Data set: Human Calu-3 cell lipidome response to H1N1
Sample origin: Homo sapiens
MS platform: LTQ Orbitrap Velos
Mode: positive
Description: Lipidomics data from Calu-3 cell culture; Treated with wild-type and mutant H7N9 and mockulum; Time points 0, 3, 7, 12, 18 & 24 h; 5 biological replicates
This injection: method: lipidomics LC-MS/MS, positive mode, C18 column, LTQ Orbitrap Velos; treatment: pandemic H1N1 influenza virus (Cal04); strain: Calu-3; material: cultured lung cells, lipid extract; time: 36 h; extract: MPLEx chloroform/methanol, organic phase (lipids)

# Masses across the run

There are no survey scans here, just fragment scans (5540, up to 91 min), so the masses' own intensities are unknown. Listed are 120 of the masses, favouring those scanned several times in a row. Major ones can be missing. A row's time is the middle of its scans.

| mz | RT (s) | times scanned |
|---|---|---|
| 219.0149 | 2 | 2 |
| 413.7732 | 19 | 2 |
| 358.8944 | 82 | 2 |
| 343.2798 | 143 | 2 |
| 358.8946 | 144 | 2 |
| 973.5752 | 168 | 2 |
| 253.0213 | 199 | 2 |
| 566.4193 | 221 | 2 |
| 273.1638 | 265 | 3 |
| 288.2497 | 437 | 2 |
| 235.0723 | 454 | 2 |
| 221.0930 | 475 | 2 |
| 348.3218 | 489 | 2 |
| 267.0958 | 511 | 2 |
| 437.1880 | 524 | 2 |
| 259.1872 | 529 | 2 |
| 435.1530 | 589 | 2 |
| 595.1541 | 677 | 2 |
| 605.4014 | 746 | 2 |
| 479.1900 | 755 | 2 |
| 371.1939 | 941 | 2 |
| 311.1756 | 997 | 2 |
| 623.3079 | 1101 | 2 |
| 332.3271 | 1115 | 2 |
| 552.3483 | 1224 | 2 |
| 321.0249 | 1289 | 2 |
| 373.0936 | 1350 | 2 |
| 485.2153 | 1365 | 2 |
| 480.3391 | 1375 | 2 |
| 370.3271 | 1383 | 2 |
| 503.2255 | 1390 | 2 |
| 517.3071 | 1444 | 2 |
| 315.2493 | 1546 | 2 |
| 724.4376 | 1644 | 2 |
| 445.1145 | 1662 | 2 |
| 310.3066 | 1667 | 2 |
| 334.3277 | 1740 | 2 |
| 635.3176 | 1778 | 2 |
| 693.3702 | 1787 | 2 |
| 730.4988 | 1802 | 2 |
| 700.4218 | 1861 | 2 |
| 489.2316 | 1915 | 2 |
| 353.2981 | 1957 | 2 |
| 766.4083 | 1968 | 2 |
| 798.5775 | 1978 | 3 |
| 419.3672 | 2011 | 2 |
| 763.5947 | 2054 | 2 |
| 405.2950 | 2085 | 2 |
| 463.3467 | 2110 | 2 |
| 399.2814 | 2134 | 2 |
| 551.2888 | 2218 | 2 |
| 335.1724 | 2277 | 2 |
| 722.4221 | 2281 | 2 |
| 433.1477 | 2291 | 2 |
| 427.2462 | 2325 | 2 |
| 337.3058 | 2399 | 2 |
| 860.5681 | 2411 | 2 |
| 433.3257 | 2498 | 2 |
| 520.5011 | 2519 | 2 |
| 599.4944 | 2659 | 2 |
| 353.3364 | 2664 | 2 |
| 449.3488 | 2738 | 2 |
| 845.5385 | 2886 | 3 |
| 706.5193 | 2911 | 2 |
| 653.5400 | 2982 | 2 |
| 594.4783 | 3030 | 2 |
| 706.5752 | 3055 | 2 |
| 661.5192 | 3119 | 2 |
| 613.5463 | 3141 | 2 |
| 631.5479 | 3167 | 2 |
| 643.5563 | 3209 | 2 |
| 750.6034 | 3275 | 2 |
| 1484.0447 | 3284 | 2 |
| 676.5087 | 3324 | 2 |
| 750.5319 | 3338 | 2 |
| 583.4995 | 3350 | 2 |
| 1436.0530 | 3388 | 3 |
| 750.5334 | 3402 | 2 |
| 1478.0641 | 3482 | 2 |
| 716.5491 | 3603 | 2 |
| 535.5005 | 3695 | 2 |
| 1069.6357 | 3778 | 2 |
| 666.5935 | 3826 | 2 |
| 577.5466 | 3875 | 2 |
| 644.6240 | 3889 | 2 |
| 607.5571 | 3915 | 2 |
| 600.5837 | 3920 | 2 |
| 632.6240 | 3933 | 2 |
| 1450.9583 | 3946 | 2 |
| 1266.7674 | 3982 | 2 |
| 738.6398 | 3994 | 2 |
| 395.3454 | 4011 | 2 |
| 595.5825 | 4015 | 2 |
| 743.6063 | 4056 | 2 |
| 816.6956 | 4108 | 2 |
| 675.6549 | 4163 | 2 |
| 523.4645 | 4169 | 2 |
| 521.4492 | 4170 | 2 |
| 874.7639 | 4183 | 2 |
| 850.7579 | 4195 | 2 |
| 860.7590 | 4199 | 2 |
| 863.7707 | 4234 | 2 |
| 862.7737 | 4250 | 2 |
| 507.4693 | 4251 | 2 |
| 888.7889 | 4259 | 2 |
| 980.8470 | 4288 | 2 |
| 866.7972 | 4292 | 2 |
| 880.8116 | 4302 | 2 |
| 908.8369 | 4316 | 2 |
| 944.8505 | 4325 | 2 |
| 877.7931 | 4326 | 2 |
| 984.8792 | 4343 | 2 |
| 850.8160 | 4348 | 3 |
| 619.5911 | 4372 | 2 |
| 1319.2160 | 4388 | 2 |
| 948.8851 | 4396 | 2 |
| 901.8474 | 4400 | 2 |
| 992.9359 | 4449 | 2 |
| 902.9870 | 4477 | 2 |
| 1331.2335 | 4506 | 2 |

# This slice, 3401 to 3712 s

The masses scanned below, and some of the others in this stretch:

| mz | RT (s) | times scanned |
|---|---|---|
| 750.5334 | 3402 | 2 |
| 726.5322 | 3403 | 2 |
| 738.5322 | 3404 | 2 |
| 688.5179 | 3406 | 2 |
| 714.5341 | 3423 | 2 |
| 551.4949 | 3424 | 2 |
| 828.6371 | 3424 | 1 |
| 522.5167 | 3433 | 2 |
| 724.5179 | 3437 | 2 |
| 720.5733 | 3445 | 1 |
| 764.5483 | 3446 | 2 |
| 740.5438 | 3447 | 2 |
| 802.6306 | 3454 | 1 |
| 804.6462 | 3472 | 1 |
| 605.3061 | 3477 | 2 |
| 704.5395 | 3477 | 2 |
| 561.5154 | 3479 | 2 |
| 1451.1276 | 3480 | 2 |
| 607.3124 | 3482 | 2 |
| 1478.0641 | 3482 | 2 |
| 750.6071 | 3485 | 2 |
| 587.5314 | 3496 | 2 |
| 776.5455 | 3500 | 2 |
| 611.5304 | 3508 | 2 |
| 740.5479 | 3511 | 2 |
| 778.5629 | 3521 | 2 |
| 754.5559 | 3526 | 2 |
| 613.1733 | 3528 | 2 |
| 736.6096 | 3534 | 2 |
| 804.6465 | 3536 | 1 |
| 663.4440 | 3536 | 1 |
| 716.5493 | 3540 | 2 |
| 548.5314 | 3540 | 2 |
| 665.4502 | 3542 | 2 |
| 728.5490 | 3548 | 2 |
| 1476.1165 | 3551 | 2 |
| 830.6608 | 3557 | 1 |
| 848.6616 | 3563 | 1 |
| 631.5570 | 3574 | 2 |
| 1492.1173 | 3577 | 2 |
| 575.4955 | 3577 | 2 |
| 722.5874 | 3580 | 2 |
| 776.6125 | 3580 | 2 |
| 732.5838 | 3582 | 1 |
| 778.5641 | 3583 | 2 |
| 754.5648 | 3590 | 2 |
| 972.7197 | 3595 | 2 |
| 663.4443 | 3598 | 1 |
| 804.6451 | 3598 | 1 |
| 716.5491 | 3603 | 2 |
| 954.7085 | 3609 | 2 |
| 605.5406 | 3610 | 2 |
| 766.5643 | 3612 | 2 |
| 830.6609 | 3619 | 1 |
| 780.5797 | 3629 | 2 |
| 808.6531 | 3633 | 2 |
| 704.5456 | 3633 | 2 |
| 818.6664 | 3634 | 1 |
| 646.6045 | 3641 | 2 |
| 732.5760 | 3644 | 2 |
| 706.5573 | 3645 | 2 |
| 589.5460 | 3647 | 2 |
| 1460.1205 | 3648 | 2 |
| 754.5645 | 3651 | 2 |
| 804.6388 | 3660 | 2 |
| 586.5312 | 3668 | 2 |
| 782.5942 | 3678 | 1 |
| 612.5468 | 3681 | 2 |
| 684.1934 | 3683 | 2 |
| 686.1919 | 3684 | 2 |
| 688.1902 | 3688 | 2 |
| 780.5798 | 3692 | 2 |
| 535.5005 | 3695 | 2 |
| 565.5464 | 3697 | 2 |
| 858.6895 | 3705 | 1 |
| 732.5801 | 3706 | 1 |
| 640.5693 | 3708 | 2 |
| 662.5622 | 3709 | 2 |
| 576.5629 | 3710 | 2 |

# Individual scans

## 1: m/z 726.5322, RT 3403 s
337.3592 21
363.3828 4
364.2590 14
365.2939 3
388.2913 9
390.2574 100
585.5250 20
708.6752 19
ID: A weak lead: PE O-34:2, C39H76NO7P, [M+Na]+. What was isolated is the M+2 isotope of that ion.

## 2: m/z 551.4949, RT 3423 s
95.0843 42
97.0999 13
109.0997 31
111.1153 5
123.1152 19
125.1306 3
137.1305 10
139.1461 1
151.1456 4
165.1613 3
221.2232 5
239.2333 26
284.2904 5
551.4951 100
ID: Ion formula probably C35H65O4+. What was isolated is the M+2 isotope of that ion.

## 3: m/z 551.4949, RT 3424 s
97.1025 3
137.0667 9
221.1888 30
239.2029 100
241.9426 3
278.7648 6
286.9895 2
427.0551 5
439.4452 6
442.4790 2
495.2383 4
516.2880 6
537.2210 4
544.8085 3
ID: Ion formula probably C35H65O4+. What was isolated is the M+2 isotope of that ion.

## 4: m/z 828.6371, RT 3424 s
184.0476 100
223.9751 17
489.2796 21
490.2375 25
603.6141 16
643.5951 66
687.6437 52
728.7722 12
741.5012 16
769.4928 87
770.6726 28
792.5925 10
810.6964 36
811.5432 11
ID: Ion formula probably C48H87NNaO8+. Another ion of the same compound would help confirm this. Much of the strong signal is not assigned to this ion.

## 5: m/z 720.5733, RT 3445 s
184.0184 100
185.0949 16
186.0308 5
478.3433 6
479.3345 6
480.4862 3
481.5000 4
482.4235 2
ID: Ion formula probably C43H78NO7+. A better scan would help confirm this. Much of the strong signal is not assigned to this ion.

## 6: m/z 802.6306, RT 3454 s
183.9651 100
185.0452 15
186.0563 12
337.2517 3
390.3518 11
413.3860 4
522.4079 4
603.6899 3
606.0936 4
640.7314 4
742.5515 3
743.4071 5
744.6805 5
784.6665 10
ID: Likely formula C45H88NO8P ([M+H]+, ion C45H89NO8P+). A better scan would help confirm this.
Fragment ions: 183.9651: C2H3NO7P+ | 185.0452: C8H9O5+

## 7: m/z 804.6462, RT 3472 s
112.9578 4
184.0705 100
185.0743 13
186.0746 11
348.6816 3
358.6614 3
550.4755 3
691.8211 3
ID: Composition C45H91NO8P+; not identified further.

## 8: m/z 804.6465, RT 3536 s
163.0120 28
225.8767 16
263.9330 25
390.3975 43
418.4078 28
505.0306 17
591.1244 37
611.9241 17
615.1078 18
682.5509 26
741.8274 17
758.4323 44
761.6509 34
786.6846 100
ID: Ion formula probably C45H91NO8P+. A better scan would help confirm this. Much of the strong signal is not assigned to this ion.

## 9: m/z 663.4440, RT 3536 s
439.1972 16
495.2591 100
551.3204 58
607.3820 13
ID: Mass differences fit C4H8 to 607.3820. Tentative formulas, best first: C38H63O9+ 0.14. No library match.

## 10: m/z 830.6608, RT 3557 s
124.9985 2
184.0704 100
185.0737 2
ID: Composition C47H93NO8P+; not identified further. A better scan would help confirm this.

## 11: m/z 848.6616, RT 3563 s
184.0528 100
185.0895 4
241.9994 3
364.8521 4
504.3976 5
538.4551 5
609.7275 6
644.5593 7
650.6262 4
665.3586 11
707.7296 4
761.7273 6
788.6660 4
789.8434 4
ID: A weak lead: HexCer 42:2;O3, C48H91NO9, [M+Na]+. A better scan would help confirm this.
Fragment ions: 184.0528: C12H8O2+• | 650.6262: C45H80NO+

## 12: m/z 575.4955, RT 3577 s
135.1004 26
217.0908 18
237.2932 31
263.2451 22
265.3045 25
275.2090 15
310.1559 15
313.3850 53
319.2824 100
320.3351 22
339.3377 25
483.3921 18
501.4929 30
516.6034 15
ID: Mass differences fit C2H2O3 to 501.4929. No formula scored well. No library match.

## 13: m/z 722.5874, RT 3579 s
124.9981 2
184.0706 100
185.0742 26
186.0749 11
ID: Ion formula probably C40H83NO7P+. What was isolated is the M+2 isotope of that ion.

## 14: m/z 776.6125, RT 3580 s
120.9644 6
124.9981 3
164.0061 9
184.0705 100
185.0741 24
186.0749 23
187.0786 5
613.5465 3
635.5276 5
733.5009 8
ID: Ion formula probably C43H87NO8P+. A better scan would help confirm this.

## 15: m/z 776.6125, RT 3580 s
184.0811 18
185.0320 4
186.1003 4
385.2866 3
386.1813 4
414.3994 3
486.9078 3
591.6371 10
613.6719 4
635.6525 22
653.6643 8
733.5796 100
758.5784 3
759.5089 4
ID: Ion formula probably C43H87NO8P+. A better scan would help confirm this.

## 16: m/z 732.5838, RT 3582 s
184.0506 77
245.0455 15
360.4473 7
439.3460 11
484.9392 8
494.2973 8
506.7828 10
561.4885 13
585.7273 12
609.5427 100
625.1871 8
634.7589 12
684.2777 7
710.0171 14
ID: Ion formula probably C41H81NO7P+. What was isolated is the M+2 isotope of that ion.

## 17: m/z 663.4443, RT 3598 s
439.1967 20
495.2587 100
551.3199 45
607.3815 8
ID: Tentative formulas, best first: C38H63O9+ 0.18. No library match.

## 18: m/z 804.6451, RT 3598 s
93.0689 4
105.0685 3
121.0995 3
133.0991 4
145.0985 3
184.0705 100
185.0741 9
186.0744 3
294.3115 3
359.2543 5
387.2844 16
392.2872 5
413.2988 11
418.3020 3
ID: Ion formula probably C45H91NO8P+. A better scan would help confirm this.

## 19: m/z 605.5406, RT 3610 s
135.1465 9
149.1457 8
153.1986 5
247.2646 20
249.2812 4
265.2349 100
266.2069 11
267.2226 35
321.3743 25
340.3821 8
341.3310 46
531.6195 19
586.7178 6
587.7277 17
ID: Ion formula probably C39H71O4+. What was isolated is the M+2 isotope of that ion.

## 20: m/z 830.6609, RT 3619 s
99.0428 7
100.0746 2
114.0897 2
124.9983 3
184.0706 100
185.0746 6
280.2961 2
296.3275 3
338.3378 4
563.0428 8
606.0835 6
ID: Ion formula probably C47H93NO8P+.

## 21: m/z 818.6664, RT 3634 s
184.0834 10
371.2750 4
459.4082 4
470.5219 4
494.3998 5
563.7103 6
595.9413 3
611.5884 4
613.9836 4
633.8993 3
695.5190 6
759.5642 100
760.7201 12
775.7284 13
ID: Ion formula probably C46H93NO8P+. A better scan would help confirm this. Much of the strong signal is not assigned to this ion.

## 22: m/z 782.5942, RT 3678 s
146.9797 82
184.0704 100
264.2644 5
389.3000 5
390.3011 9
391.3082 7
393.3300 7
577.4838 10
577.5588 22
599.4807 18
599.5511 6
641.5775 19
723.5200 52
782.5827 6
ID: Mass differences fit C3H9N to 723.5200, C2H8NO4P to 641.5775. No formula scored well. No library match.

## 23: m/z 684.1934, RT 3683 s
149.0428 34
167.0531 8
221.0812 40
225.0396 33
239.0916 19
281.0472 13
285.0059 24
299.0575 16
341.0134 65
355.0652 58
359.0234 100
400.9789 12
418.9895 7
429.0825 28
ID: Likely siloxane background ion.

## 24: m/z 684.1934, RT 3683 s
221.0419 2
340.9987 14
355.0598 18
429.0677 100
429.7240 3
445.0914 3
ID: Likely siloxane background ion. A better scan would help confirm this.

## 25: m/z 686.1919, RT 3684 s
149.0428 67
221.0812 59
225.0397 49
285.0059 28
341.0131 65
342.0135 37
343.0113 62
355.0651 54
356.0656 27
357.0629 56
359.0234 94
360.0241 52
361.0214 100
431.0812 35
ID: Likely siloxane background ion.

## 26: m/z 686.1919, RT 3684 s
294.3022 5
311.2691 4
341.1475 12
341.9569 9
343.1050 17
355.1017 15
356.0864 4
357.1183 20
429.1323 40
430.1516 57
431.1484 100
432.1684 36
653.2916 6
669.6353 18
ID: Ion formula probably C29H36NO18+.
Fragment ions: 341.1475: C16H23NO7+• | 341.9569: C7H4NO15+ | 343.1050: C18H17NO6+• | 355.1017: C16H19O9+ | 357.1183: C16H21O9+ | 429.1323: C26H21O6+ | 430.1516: C22H24NO8+ | 431.1484: C26H23O6+

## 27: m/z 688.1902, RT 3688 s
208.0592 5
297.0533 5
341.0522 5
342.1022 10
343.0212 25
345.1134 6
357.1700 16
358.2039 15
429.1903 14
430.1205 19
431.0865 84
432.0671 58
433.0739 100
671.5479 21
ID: Ion formula probably C29H36NO18+. What was isolated is the M+2 isotope of that ion.

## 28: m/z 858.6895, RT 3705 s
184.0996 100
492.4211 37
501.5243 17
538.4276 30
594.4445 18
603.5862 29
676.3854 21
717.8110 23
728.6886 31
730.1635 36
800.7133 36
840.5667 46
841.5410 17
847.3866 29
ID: Ion formula probably C49H97NO8P+. A better scan would help confirm this.

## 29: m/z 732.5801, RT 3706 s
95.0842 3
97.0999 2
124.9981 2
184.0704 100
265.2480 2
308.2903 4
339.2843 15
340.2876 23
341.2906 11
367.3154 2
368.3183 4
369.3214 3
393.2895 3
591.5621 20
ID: Ion formula probably C41H81NO7P+. What was isolated is the M+2 isotope of that ion.

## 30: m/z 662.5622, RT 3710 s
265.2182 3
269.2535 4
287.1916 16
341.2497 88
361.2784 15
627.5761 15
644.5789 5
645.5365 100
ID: Mass differences fit NH3 to 645.5365. Tentative formulas, best first: C36H77N3O5P+ 0.14. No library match.

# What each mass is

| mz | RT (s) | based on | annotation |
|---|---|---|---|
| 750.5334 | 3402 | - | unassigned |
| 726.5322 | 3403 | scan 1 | perhaps an isotope peak of C39H76NNaO7P+ |
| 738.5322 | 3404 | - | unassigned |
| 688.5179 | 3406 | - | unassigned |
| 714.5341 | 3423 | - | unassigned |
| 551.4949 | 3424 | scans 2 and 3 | perhaps an isotope peak of C35H65O4+ |
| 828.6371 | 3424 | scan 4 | tentatively C48H87NNaO8+ (the spectrum may be mixed) |
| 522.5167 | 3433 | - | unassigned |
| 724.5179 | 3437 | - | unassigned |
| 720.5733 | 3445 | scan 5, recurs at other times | tentatively C43H78NO7+ (the spectrum may be mixed) (perhaps background, or a peak's tail) |
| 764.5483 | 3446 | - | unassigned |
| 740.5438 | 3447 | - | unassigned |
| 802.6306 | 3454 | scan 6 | probably C45H88NO8P [M+H]+ |
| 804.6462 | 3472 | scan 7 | probably C45H91NO8P+ |
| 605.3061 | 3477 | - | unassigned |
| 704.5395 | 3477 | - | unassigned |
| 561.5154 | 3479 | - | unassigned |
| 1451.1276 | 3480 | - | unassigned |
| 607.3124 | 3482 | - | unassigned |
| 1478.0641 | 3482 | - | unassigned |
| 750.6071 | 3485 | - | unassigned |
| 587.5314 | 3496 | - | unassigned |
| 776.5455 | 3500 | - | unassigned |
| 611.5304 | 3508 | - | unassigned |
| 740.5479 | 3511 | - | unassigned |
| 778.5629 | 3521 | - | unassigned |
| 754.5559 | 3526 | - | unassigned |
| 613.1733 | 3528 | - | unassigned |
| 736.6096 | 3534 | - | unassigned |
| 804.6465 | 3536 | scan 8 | tentatively C45H91NO8P+ (the spectrum may be mixed) |
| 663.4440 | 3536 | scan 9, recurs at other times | unassigned (perhaps background, or a peak's tail) |
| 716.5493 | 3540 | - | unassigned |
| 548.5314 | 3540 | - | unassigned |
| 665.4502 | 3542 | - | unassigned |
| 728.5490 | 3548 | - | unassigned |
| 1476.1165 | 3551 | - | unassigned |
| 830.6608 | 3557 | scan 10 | probably C47H93NO8P+ |
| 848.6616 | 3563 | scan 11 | tentatively HexCer 42:2;O3, C48H91NO9 [M+Na]+ |
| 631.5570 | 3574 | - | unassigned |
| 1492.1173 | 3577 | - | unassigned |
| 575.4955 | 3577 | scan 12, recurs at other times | unassigned (perhaps background, or a peak's tail) |
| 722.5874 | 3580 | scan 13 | perhaps an isotope peak of C40H83NO7P+ |
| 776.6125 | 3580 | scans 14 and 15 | tentatively C43H87NO8P+ |
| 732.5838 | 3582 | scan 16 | perhaps an isotope peak of C41H81NO7P+ |
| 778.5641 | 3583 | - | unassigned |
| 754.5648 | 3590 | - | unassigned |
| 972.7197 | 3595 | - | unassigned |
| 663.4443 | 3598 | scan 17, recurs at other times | unassigned (perhaps background, or a peak's tail) |
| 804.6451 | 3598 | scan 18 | tentatively C45H91NO8P+ |
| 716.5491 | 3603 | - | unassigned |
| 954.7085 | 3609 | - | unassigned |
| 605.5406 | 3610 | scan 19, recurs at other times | perhaps an isotope peak of C39H71O4+ (perhaps background, or a peak's tail) |
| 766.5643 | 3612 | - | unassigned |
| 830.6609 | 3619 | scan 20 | tentatively C47H93NO8P+ |
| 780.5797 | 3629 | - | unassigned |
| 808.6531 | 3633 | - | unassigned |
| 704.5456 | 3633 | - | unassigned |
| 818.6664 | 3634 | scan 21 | tentatively C46H93NO8P+ (the spectrum may be mixed) |
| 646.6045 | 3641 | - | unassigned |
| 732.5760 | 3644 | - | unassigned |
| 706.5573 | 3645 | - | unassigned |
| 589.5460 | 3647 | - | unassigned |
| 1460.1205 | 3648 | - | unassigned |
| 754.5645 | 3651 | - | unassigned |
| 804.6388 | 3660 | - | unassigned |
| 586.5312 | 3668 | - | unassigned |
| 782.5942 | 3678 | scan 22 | unassigned |
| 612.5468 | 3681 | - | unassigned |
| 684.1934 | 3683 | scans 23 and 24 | probably a siloxane background ion |
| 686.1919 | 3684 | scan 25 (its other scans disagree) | probably a siloxane background ion |
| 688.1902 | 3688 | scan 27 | perhaps an isotope peak of C29H36NO18+ |
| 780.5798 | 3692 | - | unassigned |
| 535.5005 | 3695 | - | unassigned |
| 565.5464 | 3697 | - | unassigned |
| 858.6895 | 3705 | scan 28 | tentatively C49H97NO8P+ |
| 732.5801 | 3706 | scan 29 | perhaps an isotope peak of C41H81NO7P+ |
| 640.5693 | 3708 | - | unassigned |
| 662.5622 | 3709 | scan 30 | unassigned |
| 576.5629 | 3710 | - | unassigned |